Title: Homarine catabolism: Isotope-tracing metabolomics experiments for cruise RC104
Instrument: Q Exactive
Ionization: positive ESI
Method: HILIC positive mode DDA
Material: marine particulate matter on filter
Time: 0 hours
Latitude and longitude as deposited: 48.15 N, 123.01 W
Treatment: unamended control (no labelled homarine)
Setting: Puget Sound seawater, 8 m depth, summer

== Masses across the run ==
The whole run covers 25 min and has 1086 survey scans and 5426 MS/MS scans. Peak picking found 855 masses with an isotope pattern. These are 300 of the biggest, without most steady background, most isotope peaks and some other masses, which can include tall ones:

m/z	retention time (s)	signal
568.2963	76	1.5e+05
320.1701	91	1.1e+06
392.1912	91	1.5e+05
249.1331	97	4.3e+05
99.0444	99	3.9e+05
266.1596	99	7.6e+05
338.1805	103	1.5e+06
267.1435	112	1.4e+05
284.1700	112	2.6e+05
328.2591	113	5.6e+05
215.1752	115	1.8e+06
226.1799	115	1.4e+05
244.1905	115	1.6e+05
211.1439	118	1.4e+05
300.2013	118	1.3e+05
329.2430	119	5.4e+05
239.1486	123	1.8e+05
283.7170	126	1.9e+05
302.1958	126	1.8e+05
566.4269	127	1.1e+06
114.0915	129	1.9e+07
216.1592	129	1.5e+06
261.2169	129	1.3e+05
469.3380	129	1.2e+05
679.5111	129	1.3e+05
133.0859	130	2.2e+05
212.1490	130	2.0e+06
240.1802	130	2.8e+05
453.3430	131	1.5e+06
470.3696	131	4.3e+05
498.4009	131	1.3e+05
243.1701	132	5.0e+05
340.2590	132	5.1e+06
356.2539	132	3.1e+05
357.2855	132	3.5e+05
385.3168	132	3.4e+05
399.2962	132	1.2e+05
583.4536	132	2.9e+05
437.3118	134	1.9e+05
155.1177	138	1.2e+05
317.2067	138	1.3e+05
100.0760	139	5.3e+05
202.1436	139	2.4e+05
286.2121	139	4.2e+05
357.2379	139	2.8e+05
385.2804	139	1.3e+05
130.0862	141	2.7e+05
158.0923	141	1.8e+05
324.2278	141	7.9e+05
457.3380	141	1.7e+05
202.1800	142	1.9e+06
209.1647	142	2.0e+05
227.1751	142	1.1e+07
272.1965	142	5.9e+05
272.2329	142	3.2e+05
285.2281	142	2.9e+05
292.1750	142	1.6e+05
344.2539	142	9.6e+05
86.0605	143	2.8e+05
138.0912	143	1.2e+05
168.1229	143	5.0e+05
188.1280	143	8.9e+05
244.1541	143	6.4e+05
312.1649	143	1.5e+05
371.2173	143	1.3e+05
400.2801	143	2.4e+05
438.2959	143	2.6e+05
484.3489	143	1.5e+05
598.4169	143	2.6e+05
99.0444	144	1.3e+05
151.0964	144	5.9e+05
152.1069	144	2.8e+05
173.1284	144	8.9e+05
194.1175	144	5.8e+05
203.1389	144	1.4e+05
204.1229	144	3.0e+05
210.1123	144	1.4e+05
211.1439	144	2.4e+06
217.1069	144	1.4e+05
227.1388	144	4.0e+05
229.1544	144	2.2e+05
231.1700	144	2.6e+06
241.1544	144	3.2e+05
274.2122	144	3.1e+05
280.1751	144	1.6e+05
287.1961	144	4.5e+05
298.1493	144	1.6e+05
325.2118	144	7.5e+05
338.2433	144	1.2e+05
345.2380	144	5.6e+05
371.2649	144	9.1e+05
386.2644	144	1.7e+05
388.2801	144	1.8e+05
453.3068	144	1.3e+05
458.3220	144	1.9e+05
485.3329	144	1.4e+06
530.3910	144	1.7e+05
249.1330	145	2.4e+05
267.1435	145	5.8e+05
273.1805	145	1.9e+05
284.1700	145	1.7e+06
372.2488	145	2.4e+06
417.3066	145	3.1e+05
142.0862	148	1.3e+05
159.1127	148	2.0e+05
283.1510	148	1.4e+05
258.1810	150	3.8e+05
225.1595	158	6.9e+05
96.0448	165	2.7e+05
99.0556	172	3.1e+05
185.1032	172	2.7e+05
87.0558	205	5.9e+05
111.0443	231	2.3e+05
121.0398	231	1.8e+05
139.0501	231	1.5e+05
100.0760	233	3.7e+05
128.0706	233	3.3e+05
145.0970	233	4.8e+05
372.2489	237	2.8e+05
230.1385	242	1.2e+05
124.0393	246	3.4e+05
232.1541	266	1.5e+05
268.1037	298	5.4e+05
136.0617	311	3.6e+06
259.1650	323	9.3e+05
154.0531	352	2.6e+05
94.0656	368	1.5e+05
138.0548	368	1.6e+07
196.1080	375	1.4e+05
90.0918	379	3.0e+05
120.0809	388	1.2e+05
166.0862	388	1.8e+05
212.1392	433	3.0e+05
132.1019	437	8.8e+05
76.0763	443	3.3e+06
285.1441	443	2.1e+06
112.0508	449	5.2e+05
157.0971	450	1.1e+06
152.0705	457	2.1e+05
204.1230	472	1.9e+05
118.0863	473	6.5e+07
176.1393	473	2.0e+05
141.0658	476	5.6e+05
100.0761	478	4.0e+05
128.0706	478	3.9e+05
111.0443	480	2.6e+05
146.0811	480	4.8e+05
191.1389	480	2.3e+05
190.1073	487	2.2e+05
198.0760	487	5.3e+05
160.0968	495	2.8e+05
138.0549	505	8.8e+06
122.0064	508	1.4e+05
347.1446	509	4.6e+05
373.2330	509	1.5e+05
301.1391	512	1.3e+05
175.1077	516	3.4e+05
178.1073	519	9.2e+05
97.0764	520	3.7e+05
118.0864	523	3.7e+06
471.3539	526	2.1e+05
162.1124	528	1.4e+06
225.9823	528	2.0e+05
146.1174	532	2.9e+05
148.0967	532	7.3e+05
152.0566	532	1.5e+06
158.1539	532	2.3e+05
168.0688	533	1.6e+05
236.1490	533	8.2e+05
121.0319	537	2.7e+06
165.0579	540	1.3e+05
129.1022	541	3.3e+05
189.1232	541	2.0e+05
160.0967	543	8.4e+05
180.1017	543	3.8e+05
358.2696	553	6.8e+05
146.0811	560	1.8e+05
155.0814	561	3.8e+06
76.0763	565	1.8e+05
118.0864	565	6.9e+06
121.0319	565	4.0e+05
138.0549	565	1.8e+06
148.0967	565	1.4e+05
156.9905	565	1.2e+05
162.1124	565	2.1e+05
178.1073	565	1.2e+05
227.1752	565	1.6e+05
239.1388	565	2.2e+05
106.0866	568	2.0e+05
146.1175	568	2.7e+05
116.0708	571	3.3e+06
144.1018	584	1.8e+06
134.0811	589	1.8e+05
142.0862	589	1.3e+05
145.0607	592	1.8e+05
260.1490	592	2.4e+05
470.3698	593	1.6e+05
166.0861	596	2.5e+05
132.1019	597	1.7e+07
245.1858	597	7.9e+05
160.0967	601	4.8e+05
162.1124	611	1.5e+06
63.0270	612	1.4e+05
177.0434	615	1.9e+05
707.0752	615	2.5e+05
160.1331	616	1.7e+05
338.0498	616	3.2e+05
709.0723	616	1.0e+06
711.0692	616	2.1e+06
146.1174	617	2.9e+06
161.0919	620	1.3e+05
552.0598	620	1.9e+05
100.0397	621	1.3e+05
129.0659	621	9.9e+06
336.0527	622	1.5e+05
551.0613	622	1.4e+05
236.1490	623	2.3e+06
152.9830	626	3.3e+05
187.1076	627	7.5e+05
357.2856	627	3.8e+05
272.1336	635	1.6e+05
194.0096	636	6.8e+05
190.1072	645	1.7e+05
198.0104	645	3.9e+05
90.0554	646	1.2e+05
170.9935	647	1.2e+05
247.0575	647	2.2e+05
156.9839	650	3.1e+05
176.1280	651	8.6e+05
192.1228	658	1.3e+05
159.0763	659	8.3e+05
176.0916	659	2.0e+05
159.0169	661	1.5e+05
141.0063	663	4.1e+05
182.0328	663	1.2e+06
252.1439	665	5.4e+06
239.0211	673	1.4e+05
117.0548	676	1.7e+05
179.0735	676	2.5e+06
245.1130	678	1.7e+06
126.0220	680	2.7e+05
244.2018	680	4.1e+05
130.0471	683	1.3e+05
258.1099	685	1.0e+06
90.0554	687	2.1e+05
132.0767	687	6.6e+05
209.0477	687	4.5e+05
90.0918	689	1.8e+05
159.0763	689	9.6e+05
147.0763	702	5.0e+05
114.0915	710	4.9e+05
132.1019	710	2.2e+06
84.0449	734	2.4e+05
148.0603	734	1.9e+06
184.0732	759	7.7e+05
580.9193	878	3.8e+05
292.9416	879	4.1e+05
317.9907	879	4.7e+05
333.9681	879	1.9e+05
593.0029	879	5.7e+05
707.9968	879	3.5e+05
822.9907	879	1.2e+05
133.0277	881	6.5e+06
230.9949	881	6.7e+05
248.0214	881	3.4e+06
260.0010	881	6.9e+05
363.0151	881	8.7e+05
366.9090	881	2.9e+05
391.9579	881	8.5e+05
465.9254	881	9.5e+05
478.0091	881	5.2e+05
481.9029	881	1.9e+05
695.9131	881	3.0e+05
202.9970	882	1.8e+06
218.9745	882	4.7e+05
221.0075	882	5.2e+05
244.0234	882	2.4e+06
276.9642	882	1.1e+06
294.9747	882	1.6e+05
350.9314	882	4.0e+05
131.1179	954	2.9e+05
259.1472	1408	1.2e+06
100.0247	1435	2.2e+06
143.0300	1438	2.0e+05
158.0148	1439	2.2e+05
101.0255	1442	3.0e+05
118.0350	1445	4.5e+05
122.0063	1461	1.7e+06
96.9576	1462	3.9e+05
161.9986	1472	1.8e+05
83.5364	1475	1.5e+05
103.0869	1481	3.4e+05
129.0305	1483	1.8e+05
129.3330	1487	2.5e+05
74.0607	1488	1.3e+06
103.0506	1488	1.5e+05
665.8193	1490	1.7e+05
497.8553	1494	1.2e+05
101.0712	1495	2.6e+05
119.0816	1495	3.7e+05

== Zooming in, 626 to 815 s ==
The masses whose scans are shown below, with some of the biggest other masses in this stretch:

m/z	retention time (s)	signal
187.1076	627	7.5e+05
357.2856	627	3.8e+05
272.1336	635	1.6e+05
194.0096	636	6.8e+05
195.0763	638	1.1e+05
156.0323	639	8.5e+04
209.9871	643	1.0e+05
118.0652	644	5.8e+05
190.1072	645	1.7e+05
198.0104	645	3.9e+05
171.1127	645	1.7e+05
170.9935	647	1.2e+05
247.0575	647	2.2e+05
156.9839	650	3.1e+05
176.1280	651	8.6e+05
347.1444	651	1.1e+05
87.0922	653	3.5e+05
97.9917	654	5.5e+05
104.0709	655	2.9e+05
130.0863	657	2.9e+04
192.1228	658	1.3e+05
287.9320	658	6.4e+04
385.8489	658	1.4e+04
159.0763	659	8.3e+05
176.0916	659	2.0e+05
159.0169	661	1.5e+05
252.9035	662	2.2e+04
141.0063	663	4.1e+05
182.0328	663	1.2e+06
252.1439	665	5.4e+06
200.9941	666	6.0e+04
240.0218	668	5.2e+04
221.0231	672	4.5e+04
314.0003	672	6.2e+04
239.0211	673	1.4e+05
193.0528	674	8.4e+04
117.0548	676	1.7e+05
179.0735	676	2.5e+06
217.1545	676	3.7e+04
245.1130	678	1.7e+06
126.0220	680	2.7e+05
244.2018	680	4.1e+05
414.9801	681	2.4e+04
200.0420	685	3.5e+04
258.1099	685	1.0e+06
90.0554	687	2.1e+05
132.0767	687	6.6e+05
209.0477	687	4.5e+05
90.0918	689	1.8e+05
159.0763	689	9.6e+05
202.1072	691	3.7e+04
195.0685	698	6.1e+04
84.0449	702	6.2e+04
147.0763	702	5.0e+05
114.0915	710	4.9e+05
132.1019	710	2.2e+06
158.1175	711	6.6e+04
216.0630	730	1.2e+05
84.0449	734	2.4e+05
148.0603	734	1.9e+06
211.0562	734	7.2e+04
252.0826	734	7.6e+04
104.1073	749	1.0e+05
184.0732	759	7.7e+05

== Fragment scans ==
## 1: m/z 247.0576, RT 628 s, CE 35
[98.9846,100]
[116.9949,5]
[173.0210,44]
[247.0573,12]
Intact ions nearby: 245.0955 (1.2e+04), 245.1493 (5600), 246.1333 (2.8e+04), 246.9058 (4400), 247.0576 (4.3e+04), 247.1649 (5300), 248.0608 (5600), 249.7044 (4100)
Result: [M+H]+ of C6H15O8P, probably glycero-3-phospho-(1'-glycerol), O=P(O)(OCC(O)CO)OCC(O)CO.
Peak formulas, by exact mass:
- m/z 247.0573 C6H16O8P+ precursor
- m/z 173.0210 C3H10O6P+ (loss of C3H6O2)
- m/z 98.9846 H4O4P+
Structure candidates for C6H15O8P [M+H]+, most likely first:
- 0.72 glycero-3-phospho-(1'-glycerol), O=P(O)(OCC(O)CO)OCC(O)CO
- 0.04 O=P(O)(OCC(O)CO)OC(CO)CO
- 0.24 other

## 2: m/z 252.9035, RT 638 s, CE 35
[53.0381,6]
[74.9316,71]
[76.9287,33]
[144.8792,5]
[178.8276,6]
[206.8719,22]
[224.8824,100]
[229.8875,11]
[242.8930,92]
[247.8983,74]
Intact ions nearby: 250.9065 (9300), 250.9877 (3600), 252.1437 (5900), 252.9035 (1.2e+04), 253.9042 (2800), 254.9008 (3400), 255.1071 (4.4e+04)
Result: Likely inorganic or metal-containing ion.

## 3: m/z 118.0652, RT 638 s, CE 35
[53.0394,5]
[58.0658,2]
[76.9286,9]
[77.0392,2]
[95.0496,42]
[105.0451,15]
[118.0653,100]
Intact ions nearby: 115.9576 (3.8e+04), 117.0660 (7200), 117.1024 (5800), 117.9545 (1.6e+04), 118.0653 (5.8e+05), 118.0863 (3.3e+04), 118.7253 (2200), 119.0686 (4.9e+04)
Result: Best ion formula, uncertain: C8H8N+.

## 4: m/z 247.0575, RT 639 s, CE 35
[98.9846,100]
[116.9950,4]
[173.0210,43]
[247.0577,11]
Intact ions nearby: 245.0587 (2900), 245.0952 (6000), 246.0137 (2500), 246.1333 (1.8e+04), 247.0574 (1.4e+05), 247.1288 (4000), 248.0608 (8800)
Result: [M+H]+ of C6H15O8P, probably glycero-3-phospho-(1'-glycerol), O=P(O)(OCC(O)CO)OCC(O)CO.
Peak formulas, by exact mass:
- m/z 247.0577 C6H16O8P+ precursor
- m/z 173.0210 C3H10O6P+ (loss of C3H6O2)
- m/z 98.9846 H4O4P+
Structure candidates for C6H15O8P [M+H]+, most likely first:
- 0.72 glycero-3-phospho-(1'-glycerol), O=P(O)(OCC(O)CO)OCC(O)CO
- 0.04 O=P(O)(OCC(O)CO)OC(CO)CO
- 0.24 other

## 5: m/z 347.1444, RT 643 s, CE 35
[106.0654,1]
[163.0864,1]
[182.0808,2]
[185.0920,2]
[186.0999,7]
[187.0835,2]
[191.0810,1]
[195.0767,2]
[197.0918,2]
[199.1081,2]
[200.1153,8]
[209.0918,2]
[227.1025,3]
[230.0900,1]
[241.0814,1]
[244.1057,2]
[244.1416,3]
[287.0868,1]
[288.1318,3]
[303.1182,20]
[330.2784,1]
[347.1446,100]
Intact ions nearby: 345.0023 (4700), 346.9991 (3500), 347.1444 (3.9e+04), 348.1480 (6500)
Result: [M+H]+ of C14H22N2O8, probably Porphyra-334, COC1=C(NC(C(=O)O)C(C)O)CC(O)(CO)CC1=NCC(=O)O.
Peak formulas, by exact mass:
- m/z 347.1446 C14H23N2O8+ precursor
- m/z 288.1318 C12H20N2O6+•
- m/z 227.1025 C10H15N2O4+
- m/z 209.0918 C10H13N2O3+
- m/z 199.1081 C9H15N2O3+
- m/z 197.0918 C9H13N2O3+
- m/z 195.0767 C9H11N2O3+
- m/z 185.0920 C8H13N2O3+
- m/z 182.0808 C9H12NO3+
- m/z 163.0864 C9H11N2O+
- m/z 106.0654 C7H8N+
Structure candidates for C14H22N2O8 [M+H]+, most likely first:
- 0.78 Porphyra-334, COC1=C(NC(C(=O)O)C(C)O)CC(O)(CO)CC1=NCC(=O)O
- 0.22 other

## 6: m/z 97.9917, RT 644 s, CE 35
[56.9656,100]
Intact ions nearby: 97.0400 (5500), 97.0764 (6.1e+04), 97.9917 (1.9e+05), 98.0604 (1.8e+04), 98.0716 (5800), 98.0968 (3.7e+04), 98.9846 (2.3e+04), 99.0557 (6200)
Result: Likely inorganic or metal-containing ion.

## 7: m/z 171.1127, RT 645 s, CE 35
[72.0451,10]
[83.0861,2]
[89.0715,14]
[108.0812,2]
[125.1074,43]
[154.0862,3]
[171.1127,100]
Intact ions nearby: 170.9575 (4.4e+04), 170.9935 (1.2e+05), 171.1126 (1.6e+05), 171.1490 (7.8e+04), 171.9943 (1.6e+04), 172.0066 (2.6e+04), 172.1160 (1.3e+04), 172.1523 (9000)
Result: Likely formula C8H14N2O2 ([M+H]+, ion C8H15N2O2+). Likely class: Carboxylic acids and derivatives. The spectrum may be mixed.
Peak formulas, by exact mass:
- m/z 171.1127 C8H15N2O2+ precursor
- m/z 154.0862 C8H12NO2+ (loss of NH3)
- m/z 125.1074 C7H13N2+ (loss of CH2O2)
- m/z 108.0812 C7H10N+ (loss of CH5NO2)
- m/z 89.0715 C3H9N2O+ (loss of C5H6O)
- m/z 83.0861 C6H11+ (loss of C2H4N2O2)
- m/z 72.0451 C3H6NO+ (loss of C5H9NO)

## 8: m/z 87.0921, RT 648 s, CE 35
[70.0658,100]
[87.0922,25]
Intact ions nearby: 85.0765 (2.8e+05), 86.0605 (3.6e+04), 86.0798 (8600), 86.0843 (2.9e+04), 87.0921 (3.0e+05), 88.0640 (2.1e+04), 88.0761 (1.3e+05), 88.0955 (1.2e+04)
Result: Likely formula C4H10N2 ([M+H]+, ion C4H11N2+).
Peak formulas, by exact mass:
- m/z 87.0922 C4H11N2+ precursor
- m/z 70.0658 C4H8N+ (loss of NH3)
Structure candidates for C4H10N2 [M+H]+, most likely first:
- 0.11 2-methylprop-1-ene-1,1-diamine, CC(C)=C(N)N
- 0.04 1-imino-2-methylpropan-2-amine, CC(C)(N)C=N
- 0.04 but-3-ene-1,1-diamine, C=CCC(N)N
- 0.04 2-(methylideneamino)propan-2-amine, C=NC(C)(C)N
- 0.03 pyrrolidin-3-amine, NC1CCNC1
- 0.74 other

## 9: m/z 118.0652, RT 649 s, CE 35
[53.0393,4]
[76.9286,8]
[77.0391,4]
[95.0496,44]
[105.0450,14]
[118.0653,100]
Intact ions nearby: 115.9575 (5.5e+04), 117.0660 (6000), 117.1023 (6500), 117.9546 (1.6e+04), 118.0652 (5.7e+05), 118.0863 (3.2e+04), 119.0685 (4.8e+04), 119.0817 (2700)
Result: Best ion formula, uncertain: C8H8N+.

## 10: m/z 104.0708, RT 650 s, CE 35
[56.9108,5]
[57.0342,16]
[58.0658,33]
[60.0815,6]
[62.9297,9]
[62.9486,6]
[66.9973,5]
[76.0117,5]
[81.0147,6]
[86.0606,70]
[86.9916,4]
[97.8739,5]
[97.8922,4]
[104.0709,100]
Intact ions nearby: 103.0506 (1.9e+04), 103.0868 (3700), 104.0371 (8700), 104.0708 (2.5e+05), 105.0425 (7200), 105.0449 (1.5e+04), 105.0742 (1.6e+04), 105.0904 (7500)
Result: Likely formula C4H9NO2 ([M+H]+, ion C4H10NO2+). A better scan would help confirm this.
Peak formulas, by exact mass:
- m/z 104.0709 C4H10NO2+ precursor
- m/z 86.0606 C4H8NO+ (loss of H2O)
- m/z 60.0815 C3H10N+ (loss of CO2)
- m/z 58.0658 C3H8N+ (loss of CH2O2)
- m/z 57.0342 C3H5O+ (loss of CH5NO)
Structure candidates for C4H9NO2 [M+H]+, most likely first:
- 0.42 3-aminoisobutanoic acid, CC(CN)C(=O)O
- 0.58 other

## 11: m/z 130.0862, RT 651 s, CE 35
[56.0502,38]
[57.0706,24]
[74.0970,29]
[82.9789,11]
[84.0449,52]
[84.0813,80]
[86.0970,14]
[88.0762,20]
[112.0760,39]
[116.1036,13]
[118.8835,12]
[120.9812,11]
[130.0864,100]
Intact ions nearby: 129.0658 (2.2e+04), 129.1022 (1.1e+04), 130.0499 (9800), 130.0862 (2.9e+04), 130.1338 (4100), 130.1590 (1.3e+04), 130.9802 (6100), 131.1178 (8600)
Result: Likely formula C6H11NO2 ([M+H]+, ion C6H12NO2+). A better scan would help confirm this.
Peak formulas, by exact mass:
- m/z 130.0864 C6H12NO2+ precursor
- m/z 112.0760 C6H10NO+ (loss of H2O)
- m/z 88.0762 C4H10NO+ (loss of C2H2O)
- m/z 86.0970 C5H12N+ (loss of CO2)
- m/z 84.0813 C5H10N+ (loss of CH2O2)
- m/z 84.0449 C4H6NO+ (loss of C2H6O)
- m/z 74.0970 C4H12N+ (loss of C2O2)
- m/z 57.0706 C4H9+ (loss of C2H3NO2)
- m/z 56.0502 C3H6N+ (loss of C3H6O2)

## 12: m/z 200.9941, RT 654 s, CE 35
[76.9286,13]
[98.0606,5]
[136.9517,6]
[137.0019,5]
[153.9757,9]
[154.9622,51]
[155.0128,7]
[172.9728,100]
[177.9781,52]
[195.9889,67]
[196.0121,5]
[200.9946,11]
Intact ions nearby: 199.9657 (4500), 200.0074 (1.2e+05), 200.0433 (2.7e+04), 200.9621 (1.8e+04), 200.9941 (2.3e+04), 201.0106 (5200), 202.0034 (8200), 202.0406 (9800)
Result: Likely inorganic or metal-containing ion. The spectrum may be mixed.

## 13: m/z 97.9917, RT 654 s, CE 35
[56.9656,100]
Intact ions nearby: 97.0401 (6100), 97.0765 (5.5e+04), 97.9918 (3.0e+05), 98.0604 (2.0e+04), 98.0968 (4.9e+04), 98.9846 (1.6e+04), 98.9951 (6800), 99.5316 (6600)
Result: Likely inorganic or metal-containing ion.

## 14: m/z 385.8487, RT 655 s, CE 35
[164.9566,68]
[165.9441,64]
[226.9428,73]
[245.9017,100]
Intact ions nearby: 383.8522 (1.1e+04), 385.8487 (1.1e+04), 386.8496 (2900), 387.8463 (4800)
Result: Likely inorganic or metal-containing ion.

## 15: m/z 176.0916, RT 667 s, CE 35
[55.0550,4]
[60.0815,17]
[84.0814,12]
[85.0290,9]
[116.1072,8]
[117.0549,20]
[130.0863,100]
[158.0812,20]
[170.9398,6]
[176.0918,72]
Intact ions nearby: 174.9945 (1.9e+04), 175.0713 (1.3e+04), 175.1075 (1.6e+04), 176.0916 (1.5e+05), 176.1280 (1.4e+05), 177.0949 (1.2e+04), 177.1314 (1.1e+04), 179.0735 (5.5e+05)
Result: Likely formula C7H13NO4 ([M+H]+, ion C7H14NO4+).
Peak formulas, by exact mass:
- m/z 176.0918 C7H14NO4+ precursor
- m/z 158.0812 C7H12NO3+ (loss of H2O)
- m/z 130.0863 C6H12NO2+ (loss of CH2O2)
- m/z 117.0549 C5H9O3+ (loss of C2H5NO)
- m/z 85.0290 C4H5O2+ (loss of C3H9NO2)
- m/z 84.0814 C5H10N+ (loss of C2H4O4)
- m/z 60.0815 C3H10N+
- m/z 55.0550 C4H7+
Structure candidates for C7H13NO4 [M+H]+, most likely first:
- 0.18 2-(dimethylamino)pentanedioic acid, CN(C)C(CCC(=O)O)C(=O)O
- 0.03 2-(ethylamino)pentanedioic acid, CCNC(CCC(=O)O)C(=O)O
- 0.79 other

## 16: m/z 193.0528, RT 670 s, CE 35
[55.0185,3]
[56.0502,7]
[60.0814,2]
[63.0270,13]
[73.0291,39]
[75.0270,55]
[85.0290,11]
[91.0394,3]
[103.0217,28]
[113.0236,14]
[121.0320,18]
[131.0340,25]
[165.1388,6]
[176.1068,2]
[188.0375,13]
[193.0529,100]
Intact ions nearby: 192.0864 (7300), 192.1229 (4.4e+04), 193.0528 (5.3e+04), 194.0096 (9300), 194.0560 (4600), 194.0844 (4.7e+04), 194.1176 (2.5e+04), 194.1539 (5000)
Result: Ion formula C7H13O4S+; adduct and structure open.
Peak formulas, by exact mass:
- m/z 193.0529 C7H13O4S+ precursor
- m/z 131.0340 C5H7O4+ (loss of C2H6S)
- m/z 121.0320 C4H9O2S+ (loss of C3H4O2)
- m/z 113.0236 C5H5O3+
- m/z 103.0217 C4H7OS+ (loss of C3H6O3)
- m/z 91.0394 C3H7O3+
- m/z 85.0290 C4H5O2+
- m/z 75.0270 C3H7S+
- m/z 73.0291 C3H5O2+
- m/z 63.0270 C2H7S+
- m/z 55.0185 C3H3O+

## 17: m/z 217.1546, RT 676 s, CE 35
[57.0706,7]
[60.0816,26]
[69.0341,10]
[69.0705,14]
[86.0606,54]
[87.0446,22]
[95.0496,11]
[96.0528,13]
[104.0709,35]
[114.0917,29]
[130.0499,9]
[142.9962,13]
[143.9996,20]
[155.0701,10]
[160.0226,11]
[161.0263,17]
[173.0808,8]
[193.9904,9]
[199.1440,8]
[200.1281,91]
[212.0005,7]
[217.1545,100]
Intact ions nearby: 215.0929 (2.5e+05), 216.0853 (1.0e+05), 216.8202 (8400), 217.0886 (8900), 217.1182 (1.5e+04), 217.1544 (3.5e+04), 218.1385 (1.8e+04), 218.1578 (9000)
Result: Ion formula C10H21N2O3+; adduct and structure open.
Peak formulas, by exact mass:
- m/z 217.1545 C10H21N2O3+ precursor
- m/z 200.1281 C10H18NO3+ (loss of NH3)
- m/z 199.1440 C10H19N2O2+ (loss of H2O)
- m/z 130.0499 C5H8NO3+ (loss of C5H13N)
- m/z 114.0917 C6H12NO+
- m/z 104.0709 C4H10NO2+
- m/z 95.0496 C6H7O+
- m/z 87.0446 C4H7O2+
- m/z 86.0606 C4H8NO+
- m/z 69.0705 C5H9+
- m/z 69.0341 C4H5O+
- m/z 60.0816 C3H10N+
- m/z 57.0706 C4H9+

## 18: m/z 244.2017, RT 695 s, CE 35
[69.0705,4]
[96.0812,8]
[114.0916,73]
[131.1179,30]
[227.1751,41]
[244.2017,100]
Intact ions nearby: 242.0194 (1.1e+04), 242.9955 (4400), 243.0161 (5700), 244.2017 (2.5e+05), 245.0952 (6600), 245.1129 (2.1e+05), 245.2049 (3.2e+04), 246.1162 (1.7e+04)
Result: Ion formula C12H26N3O2+; adduct and structure open.
Peak formulas, by exact mass:
- m/z 244.2017 C12H26N3O2+ precursor
- m/z 227.1751 C12H23N2O2+ (loss of NH3)
- m/z 131.1179 C6H15N2O+
- m/z 114.0916 C6H12NO+
- m/z 96.0812 C6H10N+
- m/z 69.0705 C5H9+

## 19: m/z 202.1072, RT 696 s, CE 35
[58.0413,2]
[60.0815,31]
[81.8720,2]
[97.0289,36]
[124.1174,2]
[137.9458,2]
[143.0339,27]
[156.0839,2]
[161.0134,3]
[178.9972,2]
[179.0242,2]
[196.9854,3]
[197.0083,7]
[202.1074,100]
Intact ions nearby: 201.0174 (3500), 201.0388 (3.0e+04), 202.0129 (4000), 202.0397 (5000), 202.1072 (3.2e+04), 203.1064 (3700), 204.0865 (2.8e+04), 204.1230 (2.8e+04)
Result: Ion formula C9H16NO4+; adduct and structure open.
Peak formulas, by exact mass:
- m/z 202.1074 C9H16NO4+ precursor
- m/z 143.0339 C6H7O4+ (loss of C3H9N)
- m/z 97.0289 C5H5O2+
- m/z 60.0815 C3H10N+
Structure candidates, most likely first:
- 0.18 [(2R,3R)-2,3-dicarboxycyclopropyl]methyl-trimethylazanium, C[N+](C)(C)CC1C(C(=O)[O-])C1C(=O)O as [M+H]+
- 0.04 C[N+](C)(C)CCC(=CC(=O)O)C(=O)O as [M]+ (in silico)
- 0.78 other

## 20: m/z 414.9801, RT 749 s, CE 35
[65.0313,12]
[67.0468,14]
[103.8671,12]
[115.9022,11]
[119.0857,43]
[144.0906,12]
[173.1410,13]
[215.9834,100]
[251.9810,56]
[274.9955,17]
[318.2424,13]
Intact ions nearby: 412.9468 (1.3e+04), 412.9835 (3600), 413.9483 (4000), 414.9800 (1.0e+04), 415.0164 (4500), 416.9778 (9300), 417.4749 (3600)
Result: Low-mass fragments fit 119.0857 C9H11+. Candidate ion formulas, none certain: C14H13BrClN4O4+, score 0.18. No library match.

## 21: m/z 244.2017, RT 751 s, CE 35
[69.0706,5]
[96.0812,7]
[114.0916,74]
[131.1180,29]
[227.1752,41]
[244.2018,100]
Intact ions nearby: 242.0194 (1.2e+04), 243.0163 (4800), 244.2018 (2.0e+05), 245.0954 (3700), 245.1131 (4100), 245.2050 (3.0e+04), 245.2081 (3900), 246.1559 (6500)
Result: Ion formula C12H26N3O2+; adduct and structure open.
Peak formulas, by exact mass:
- m/z 244.2018 C12H26N3O2+ precursor
- m/z 227.1752 C12H23N2O2+ (loss of NH3)
- m/z 131.1180 C6H15N2O+
- m/z 114.0916 C6H12NO+
- m/z 96.0812 C6H10N+
- m/z 69.0706 C5H9+

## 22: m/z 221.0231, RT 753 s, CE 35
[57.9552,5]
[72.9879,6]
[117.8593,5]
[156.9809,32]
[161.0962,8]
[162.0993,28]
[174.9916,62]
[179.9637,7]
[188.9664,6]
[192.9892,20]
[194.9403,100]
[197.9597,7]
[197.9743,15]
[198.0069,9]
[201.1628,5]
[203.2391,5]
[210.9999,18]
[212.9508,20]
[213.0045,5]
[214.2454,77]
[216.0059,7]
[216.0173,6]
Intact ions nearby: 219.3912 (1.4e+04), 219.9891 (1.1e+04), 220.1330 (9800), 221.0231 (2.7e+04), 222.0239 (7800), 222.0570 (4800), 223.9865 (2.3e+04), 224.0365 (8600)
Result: Likely inorganic or metal-containing ion.

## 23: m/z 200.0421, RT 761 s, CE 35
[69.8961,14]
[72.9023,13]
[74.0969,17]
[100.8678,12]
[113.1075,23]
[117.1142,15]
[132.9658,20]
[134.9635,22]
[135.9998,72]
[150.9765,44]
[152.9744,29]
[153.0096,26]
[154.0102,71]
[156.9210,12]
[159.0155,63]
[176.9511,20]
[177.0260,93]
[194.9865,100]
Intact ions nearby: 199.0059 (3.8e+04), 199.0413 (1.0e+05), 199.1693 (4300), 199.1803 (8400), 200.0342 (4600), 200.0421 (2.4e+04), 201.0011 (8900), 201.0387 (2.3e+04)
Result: No formula scored well. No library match.

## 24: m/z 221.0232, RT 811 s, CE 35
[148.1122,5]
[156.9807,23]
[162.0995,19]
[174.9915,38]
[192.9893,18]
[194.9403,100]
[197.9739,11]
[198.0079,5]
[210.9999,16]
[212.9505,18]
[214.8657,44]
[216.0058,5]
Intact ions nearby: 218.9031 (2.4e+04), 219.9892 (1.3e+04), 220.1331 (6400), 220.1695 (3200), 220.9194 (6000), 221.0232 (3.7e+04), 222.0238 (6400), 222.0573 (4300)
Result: Likely inorganic or metal-containing ion.

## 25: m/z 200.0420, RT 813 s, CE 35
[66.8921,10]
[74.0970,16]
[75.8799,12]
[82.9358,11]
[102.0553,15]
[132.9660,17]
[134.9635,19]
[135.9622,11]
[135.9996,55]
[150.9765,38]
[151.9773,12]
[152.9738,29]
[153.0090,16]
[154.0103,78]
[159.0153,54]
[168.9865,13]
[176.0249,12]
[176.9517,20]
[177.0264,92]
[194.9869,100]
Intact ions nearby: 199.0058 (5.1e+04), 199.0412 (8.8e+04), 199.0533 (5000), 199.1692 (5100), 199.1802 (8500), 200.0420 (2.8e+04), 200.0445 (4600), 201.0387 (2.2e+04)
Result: No formula scored well. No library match.

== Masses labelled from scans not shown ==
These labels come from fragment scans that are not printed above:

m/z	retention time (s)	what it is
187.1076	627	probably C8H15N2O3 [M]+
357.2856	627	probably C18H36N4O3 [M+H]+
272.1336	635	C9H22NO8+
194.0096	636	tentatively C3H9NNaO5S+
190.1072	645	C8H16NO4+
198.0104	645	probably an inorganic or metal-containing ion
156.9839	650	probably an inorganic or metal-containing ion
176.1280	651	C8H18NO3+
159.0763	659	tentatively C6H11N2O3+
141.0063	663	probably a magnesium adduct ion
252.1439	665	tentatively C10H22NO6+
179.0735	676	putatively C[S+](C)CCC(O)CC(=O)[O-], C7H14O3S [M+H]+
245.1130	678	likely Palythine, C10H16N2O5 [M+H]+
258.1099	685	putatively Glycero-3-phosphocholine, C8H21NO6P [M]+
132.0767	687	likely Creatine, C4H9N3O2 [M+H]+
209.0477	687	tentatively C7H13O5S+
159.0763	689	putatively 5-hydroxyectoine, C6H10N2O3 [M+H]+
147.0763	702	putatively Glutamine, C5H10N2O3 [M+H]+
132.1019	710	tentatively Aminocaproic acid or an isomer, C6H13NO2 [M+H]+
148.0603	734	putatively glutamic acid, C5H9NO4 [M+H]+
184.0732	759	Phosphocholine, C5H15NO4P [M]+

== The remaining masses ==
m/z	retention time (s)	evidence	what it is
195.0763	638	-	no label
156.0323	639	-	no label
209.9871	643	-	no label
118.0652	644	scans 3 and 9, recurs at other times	tentatively C8H8N+ (perhaps background, or a peak's tail)
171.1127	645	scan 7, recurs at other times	probably C8H14N2O2 [M+H]+ (the spectrum may be mixed) (perhaps background, or a peak's tail)
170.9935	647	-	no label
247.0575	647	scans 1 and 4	likely glycero-3-phospho-(1'-glycerol), C6H15O8P [M+H]+
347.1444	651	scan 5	likely Porphyra-334, C14H22N2O8 [M+H]+
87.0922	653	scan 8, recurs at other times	probably C4H10N2 [M+H]+ (perhaps background, or a peak's tail)
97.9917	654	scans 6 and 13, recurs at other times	probably an inorganic or metal-containing ion (perhaps background, or a peak's tail)
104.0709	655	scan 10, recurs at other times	probably C4H9NO2 [M+H]+ (perhaps background, or a peak's tail)
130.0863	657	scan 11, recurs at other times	probably C6H11NO2 [M+H]+ (perhaps background, or a peak's tail)
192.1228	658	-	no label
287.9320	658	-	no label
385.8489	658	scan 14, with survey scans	probably an isotope peak of 383.8518
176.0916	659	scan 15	probably C7H13NO4 [M+H]+
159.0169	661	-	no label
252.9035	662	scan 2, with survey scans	probably an isotope peak of 250.9064
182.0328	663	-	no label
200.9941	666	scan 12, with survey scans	probably an isotope peak of 198.9968
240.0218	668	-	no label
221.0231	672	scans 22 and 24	probably an inorganic or metal-containing ion
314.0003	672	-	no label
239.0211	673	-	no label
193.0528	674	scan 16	C7H13O4S+
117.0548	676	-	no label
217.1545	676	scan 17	C10H21N2O3+
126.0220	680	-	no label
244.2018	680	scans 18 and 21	C12H26N3O2+
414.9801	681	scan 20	no label
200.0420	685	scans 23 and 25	no label
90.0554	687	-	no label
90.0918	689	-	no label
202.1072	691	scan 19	C9H16NO4+
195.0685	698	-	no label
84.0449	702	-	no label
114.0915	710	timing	probably [M+H-H2O]+ of the molecule that gives 132.1019 (tentatively Aminocaproic acid or an isomer)
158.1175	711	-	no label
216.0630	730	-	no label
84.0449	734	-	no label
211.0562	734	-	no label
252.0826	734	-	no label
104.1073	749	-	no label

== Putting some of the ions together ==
- At 710 s, 2 masses probably come from one molecule, tentatively Aminocaproic acid or an isomer (C6H13NO2): 132.1019 [M+H]+ and 114.0915 [M+H-H2O]+.